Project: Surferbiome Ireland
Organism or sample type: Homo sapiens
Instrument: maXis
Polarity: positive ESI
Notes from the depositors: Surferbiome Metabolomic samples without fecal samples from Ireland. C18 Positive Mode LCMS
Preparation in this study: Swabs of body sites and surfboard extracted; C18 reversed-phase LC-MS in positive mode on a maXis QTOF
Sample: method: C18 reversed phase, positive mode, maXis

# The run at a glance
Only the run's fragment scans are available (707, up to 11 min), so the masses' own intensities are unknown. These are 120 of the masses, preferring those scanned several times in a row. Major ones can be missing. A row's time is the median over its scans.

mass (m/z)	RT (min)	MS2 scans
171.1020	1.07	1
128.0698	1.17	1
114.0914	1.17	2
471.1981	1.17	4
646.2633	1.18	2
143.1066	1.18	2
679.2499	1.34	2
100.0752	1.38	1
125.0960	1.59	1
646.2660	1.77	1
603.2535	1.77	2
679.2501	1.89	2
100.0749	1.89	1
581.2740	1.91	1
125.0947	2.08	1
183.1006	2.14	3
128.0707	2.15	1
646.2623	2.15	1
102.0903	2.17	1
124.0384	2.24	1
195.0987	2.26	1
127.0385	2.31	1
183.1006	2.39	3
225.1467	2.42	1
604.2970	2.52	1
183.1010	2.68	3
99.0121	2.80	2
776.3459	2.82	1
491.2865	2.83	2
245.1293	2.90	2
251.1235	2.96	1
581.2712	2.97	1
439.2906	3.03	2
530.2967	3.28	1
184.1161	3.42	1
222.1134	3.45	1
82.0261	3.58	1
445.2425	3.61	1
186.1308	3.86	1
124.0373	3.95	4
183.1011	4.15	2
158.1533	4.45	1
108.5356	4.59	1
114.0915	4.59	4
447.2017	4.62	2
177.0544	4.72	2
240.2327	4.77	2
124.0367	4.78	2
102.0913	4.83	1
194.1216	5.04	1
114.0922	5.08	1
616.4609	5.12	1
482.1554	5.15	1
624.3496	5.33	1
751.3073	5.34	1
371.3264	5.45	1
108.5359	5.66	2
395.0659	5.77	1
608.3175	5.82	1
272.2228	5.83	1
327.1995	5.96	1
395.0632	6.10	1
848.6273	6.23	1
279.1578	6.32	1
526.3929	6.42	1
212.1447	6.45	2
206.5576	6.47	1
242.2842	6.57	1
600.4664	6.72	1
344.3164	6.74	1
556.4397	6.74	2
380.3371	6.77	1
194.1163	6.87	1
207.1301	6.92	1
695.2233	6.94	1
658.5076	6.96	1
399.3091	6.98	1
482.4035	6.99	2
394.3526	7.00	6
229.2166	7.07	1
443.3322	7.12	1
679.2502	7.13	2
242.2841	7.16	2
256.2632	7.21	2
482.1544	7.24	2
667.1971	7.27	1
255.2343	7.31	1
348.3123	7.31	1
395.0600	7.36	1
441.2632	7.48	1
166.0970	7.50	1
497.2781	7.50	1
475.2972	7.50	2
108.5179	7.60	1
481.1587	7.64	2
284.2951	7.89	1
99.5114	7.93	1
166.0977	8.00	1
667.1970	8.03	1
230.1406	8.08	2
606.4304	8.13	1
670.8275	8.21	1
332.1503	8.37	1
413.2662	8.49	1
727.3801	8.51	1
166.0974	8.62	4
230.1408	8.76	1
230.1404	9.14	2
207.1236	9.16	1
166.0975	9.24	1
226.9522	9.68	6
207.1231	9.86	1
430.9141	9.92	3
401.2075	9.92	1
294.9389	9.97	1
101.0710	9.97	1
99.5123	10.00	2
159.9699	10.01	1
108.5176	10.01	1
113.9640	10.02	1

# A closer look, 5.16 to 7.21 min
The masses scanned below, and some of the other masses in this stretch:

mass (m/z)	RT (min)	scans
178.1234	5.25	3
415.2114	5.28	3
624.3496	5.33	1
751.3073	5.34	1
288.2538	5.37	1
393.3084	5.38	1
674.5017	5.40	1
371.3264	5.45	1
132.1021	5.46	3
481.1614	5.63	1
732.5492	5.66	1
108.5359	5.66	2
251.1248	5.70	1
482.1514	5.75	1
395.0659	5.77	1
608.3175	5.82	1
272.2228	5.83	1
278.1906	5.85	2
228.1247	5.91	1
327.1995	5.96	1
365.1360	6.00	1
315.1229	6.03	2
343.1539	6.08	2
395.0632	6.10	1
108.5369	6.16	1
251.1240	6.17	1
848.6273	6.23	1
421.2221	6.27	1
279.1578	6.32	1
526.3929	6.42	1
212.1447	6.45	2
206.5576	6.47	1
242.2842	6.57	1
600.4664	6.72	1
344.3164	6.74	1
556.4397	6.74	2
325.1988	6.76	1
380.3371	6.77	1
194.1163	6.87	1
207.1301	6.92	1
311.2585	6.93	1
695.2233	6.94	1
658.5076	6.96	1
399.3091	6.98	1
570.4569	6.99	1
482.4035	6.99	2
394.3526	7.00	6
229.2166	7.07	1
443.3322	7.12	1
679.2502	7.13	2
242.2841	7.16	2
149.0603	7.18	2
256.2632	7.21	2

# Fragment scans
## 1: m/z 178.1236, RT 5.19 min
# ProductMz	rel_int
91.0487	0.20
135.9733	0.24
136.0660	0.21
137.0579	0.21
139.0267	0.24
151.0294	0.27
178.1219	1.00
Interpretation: Ion formula probably C11H16NO+. This scan alone may not settle the call.

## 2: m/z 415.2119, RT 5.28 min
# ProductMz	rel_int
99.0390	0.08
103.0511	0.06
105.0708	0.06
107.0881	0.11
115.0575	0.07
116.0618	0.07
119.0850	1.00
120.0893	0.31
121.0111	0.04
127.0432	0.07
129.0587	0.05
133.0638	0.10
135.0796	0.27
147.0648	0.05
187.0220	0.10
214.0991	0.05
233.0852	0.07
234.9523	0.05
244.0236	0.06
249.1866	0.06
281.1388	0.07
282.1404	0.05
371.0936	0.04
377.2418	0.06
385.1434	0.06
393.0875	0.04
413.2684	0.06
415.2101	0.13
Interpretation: Ion C22H32NaO6+, likely [M+Na]+ of C22H32O6; structure open.
Ranked candidates for C22H32O6 [M+Na]+: CC(=O)OCC(=CC(=O)O)CCC1C(C=O)=CC(O)C2C(C)(C)CCCC12C (31%); other (69%)
Assigned peaks: 105.0708 C8H9+; 119.0850 C9H11+; 133.0638 C9H9O+; 135.0796 C9H11O+; 147.0648 C6H11O4+; 187.0220 C5H8NaO6+; 281.1388 C15H21O5+ loss of C7H11NaO; 415.2101 C22H32NaO6+ (precursor)

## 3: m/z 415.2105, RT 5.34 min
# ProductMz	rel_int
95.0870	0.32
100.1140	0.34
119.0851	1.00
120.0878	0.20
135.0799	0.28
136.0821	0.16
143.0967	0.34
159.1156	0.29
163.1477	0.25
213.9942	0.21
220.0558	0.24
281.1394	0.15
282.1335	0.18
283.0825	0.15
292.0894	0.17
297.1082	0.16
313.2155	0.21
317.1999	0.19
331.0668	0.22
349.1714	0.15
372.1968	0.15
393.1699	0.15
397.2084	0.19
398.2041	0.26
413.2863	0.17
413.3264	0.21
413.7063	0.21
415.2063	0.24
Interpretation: Ion formula probably C22H32NaO6+. Much of the strong signal is not assigned to this ion.

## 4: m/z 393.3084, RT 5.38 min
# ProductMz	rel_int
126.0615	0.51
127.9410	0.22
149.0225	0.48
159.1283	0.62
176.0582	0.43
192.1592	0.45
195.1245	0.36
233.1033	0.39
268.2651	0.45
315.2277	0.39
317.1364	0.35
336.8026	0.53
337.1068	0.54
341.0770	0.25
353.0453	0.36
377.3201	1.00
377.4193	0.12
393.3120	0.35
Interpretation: Ion formula probably C21H42N2NaO3+. This ion alone may not settle the call. Much of the strong signal is not assigned to this ion.

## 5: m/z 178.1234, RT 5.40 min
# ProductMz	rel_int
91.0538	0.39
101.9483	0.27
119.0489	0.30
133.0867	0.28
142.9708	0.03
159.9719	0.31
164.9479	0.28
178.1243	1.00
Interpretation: Neutral losses: C3H9N to 119.0489. Fragments with one fitting formula: 91.0538 C7H7+. Commonly read as 91.0538 (benzyl or tropylium), though other structures fit.

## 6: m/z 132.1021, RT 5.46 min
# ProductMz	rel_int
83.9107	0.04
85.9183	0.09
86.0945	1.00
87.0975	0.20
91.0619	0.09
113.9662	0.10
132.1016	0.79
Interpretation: Composition C6H14NO2+; not identified further. This scan alone may not settle the call.

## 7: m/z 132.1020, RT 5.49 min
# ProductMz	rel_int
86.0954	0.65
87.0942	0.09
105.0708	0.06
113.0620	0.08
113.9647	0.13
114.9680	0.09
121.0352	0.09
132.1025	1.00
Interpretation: [M+H]+ of C6H13NO2; a weak lead is Leucine, CC(C)CC(N)C(=O)O or something close to it. Class: Carboxylic acids and derivatives. This scan alone may not settle the call.
Assigned peaks: 86.0954 C5H12N+ loss of CH2O2; 132.1025 C6H14NO2+ (precursor)

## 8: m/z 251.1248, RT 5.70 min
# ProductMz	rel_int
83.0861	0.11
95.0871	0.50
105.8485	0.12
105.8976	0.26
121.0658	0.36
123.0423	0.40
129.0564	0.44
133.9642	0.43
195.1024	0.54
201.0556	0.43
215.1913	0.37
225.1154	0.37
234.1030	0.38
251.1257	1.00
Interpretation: Ion formula probably C12H20NaO4+. This ion alone may not settle the call. Much of the strong signal is not assigned to this ion.

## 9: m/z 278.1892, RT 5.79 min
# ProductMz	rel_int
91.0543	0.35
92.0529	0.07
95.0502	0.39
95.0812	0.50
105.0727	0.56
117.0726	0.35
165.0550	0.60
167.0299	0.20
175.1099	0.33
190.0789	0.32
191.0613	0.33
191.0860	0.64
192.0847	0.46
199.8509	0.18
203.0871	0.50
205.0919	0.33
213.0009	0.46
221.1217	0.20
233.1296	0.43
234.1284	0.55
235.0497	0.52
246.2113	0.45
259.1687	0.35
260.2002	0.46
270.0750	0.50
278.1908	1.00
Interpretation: Neutral losses: C2H7N to 233.1296. Fragments with one fitting formula: 91.0543 C7H7+. Commonly read as 91.0543 (benzyl or tropylium), though other structures fit.

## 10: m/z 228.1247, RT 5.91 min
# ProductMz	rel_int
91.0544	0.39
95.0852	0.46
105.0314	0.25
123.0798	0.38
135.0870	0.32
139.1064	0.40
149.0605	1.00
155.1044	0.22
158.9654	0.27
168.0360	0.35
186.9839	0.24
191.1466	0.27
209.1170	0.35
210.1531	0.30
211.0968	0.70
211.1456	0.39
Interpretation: Tentative formulas, best first: C11H18NO4+ 0.48. Neutral losses: NH3 to 211.0968. Fragments with one fitting formula: 95.0852 C7H11+, 91.0544 C7H7+. Commonly read as 91.0544 (benzyl or tropylium), though other structures fit.

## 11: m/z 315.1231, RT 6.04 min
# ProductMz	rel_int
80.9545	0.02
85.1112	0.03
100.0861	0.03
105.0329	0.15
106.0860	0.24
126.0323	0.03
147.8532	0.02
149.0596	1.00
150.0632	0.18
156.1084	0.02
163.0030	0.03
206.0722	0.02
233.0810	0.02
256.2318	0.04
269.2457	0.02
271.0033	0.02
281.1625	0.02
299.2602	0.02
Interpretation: Ion formula probably C18H19O5+. This scan alone may not settle the call.
Ranked candidates for C18H18O5 [M+H]+: Diethylene glycol dibenzoate, O=C(OCCOCCOC(=O)c1ccccc1)c1ccccc1 (27%); other (73%)
Assigned peaks: 105.0329 C7H5O+; 149.0596 C9H9O2+ loss of C9H10O3

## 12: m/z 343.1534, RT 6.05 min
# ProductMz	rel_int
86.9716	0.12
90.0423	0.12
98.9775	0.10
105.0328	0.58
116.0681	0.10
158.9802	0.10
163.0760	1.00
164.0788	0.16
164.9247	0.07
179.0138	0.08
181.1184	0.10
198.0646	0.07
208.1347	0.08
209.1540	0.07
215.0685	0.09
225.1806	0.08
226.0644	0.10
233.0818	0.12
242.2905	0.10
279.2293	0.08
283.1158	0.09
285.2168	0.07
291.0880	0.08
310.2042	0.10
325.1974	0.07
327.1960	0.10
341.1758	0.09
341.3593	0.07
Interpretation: Likely Di(propylene glycol) dibenzoate, CC(COCC(C)OC(=O)c1ccccc1)OC(=O)c1ccccc1 or a close isomer (C20H22O5, [M+H]+).
Ranked candidates for C20H22O5 [M+H]+: Di(propylene glycol) dibenzoate, CC(COCC(C)OC(=O)c1ccccc1)OC(=O)c1ccccc1 (43%); 2-(2-benzoyloxypropoxy)propyl benzoate, CC(COC(=O)c1ccccc1)OCC(C)OC(=O)c1ccccc1 (22%); 3-(3-benzoyloxypropoxy)propyl benzoate, O=C(OCCCOCCCOC(=O)c1ccccc1)c1ccccc1 (9%); other (26%)
Assigned peaks: 105.0328 C7H5O+; 163.0760 C10H11O2+ loss of C10H12O3; 233.0818 C13H13O4+ loss of C7H10O

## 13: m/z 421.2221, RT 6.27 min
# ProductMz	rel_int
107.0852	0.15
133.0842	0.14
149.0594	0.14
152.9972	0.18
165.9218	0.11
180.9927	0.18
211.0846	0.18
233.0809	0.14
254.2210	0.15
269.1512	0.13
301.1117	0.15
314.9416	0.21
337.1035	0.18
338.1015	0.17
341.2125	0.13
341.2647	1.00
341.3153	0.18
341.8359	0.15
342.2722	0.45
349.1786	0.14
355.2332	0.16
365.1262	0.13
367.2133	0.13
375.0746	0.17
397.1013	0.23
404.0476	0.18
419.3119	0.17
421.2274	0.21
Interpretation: Neutral losses: SO3 to 341.2647. Fragments with one fitting formula: 107.0852 C8H11+.

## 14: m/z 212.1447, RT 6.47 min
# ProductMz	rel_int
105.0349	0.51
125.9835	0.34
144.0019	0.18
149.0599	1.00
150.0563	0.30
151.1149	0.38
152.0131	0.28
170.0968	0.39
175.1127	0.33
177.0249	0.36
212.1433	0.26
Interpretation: Neutral losses: C3H6 to 170.0968. Fragments with one fitting formula: 170.0968 C12H12N+.

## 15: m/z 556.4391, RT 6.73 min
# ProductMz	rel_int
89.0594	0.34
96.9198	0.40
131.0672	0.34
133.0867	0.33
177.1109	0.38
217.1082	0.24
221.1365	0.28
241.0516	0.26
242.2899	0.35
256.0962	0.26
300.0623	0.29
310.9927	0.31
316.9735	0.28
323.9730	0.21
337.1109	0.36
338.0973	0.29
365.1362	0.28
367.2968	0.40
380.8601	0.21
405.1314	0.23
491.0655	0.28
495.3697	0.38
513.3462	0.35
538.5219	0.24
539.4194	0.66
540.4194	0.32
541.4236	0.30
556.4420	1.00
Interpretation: Fragments with one fitting formula: 133.0867 C6H13O3+, 89.0594 C4H9O2+. Commonly read as 133.0867 (polyethylene glycol unit), 89.0594 (polyethylene glycol unit), though other structures fit.

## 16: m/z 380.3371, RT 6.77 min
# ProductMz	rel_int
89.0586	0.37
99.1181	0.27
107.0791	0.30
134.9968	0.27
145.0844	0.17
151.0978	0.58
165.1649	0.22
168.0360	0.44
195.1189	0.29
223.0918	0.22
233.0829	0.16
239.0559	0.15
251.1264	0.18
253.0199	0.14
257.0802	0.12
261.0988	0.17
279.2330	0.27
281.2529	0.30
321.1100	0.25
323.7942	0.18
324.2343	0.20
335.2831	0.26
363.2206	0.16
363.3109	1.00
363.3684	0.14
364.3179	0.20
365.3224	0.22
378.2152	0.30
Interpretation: Ion formula probably C20H46NO5+. This scan alone may not settle the call. Much of the strong signal is not assigned to this ion.

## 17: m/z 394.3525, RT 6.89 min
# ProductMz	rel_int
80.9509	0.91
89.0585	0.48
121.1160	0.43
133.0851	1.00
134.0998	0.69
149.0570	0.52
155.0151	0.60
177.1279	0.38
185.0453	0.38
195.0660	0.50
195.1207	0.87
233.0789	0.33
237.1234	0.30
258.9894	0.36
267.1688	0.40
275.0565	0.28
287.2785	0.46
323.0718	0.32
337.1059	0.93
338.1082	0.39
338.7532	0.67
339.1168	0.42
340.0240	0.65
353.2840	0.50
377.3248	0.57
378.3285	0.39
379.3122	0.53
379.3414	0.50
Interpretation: Ion formula probably C21H48NO5+. Much of the strong signal is not assigned to this ion.

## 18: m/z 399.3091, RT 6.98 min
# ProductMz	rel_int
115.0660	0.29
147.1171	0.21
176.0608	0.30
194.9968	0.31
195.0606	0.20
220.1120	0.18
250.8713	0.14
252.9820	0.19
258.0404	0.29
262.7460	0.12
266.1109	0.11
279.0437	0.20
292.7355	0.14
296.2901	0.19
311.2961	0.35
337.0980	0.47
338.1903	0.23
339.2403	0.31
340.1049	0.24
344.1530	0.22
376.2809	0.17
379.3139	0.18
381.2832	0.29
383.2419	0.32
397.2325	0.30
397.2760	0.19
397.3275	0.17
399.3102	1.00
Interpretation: Ion formula probably C21H44NaO5+. This ion alone may not settle the call. Much of the strong signal is not assigned to this ion.

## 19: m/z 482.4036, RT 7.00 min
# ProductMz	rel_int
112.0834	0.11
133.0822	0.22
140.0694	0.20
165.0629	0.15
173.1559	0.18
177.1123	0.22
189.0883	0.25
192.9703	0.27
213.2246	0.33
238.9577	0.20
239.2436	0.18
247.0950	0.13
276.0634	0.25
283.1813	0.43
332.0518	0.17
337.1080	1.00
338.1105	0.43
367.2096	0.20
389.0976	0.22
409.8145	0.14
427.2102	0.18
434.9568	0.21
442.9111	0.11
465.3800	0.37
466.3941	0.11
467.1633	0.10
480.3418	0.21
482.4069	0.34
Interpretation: Ion formula probably C25H56NO7+. This spectrum alone may not be enough to confirm it. Much of the strong signal is not assigned to this ion.

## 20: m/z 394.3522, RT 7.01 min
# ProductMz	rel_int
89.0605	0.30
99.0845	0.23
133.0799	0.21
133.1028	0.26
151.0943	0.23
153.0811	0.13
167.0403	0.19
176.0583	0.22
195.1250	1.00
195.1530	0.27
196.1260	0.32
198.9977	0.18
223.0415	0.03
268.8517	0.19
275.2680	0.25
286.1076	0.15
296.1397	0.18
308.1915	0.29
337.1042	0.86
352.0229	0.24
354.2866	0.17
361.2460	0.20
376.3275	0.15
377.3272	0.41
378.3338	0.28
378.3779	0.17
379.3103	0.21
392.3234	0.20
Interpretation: Ion formula probably C21H48NO5+. Much of the strong signal is not assigned to this ion.

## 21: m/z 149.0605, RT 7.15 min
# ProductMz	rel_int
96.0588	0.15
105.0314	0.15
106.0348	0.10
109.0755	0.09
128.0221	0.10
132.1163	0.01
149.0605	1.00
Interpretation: Ion formula probably C9H9O2+.

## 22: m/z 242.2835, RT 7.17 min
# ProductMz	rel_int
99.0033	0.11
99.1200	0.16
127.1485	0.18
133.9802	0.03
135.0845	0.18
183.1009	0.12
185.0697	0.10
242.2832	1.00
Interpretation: Ion formula probably C16H36N+. This scan alone may not settle the call.

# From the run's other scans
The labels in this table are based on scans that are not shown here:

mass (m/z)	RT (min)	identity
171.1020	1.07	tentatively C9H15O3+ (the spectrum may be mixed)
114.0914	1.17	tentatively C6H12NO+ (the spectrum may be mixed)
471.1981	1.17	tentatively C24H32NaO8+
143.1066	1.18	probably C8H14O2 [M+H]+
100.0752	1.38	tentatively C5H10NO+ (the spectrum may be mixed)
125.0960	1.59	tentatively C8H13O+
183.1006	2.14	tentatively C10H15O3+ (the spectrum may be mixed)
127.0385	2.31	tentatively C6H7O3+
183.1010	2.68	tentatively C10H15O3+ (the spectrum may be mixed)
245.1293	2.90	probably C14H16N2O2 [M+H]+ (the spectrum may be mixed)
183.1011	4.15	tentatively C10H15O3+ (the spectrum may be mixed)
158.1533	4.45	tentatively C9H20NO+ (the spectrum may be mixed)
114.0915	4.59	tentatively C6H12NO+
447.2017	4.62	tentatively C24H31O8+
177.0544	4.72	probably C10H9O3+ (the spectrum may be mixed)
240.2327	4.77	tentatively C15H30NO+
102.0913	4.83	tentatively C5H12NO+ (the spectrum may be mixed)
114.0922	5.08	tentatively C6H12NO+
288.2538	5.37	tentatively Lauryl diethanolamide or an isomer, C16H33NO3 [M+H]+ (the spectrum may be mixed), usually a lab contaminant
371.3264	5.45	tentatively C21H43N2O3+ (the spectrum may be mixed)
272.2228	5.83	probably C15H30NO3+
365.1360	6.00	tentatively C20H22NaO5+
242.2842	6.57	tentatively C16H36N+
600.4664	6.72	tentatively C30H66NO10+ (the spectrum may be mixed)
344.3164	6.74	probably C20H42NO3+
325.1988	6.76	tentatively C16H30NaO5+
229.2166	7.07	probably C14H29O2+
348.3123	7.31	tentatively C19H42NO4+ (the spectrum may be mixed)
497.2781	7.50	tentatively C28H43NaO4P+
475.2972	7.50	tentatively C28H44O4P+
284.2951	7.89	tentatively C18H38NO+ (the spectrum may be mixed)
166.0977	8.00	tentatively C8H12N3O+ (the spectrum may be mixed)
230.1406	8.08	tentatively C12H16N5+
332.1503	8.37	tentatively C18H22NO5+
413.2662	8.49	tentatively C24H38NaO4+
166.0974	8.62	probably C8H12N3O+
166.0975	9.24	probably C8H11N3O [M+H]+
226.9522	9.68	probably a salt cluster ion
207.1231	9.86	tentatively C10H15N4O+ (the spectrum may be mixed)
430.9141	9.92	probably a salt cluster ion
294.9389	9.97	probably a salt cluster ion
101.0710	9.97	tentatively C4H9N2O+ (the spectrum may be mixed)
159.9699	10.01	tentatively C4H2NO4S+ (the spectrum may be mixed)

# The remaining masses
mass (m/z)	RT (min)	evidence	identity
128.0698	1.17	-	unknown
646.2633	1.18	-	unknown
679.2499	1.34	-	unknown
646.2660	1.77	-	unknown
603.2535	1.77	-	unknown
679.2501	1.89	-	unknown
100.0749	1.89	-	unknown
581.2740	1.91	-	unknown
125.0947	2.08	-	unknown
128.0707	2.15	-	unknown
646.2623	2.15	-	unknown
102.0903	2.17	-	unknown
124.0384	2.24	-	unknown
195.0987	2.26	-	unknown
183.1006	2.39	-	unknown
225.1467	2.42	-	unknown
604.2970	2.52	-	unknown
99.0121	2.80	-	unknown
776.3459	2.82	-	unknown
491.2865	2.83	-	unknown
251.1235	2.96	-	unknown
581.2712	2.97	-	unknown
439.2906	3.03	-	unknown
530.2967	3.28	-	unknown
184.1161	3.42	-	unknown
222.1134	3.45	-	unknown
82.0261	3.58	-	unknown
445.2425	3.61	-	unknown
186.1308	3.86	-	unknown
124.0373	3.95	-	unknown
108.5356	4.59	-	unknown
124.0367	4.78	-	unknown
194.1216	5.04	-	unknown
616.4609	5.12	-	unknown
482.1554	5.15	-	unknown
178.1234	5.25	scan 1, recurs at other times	tentatively C11H16NO+ (perhaps background, or a peak's tail)
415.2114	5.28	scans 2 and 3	probably C22H32O6 [M+Na]+
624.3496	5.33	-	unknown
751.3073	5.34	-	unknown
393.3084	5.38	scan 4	tentatively C21H42N2NaO3+ (the spectrum may be mixed)
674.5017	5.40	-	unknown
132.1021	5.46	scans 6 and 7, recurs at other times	tentatively Leucine or an isomer, C6H13NO2 [M+H]+ (perhaps background, or a peak's tail)
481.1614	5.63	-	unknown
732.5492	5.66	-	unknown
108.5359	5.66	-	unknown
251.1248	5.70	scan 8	tentatively C12H20NaO4+ (the spectrum may be mixed)
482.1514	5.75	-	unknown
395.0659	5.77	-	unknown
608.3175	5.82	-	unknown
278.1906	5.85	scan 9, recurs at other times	unknown (perhaps background, or a peak's tail)
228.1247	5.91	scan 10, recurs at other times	unknown (perhaps background, or a peak's tail)
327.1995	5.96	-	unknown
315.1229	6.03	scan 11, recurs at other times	tentatively C18H19O5+ (perhaps background, or a peak's tail)
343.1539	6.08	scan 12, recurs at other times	likely Di(propylene glycol) dibenzoate or an isomer, C20H22O5 [M+H]+, usually a lab contaminant (perhaps background, or a peak's tail)
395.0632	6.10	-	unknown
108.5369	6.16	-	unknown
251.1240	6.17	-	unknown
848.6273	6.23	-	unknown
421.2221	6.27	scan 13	unknown
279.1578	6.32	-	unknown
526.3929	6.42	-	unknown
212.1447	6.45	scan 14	unknown
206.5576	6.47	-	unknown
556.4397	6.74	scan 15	unknown
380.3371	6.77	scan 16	tentatively C20H46NO5+ (the spectrum may be mixed)
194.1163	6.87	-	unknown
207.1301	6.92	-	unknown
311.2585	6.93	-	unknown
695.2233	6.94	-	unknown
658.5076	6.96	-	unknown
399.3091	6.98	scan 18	tentatively C21H44NaO5+ (the spectrum may be mixed)
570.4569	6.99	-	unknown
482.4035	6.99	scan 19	tentatively C25H56NO7+ (the spectrum may be mixed)
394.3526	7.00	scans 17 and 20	tentatively C21H48NO5+ (the spectrum may be mixed)
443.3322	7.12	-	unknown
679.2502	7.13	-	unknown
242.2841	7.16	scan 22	tentatively C16H36N+
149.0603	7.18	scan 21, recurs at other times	tentatively C9H9O2+ (perhaps background, or a peak's tail)
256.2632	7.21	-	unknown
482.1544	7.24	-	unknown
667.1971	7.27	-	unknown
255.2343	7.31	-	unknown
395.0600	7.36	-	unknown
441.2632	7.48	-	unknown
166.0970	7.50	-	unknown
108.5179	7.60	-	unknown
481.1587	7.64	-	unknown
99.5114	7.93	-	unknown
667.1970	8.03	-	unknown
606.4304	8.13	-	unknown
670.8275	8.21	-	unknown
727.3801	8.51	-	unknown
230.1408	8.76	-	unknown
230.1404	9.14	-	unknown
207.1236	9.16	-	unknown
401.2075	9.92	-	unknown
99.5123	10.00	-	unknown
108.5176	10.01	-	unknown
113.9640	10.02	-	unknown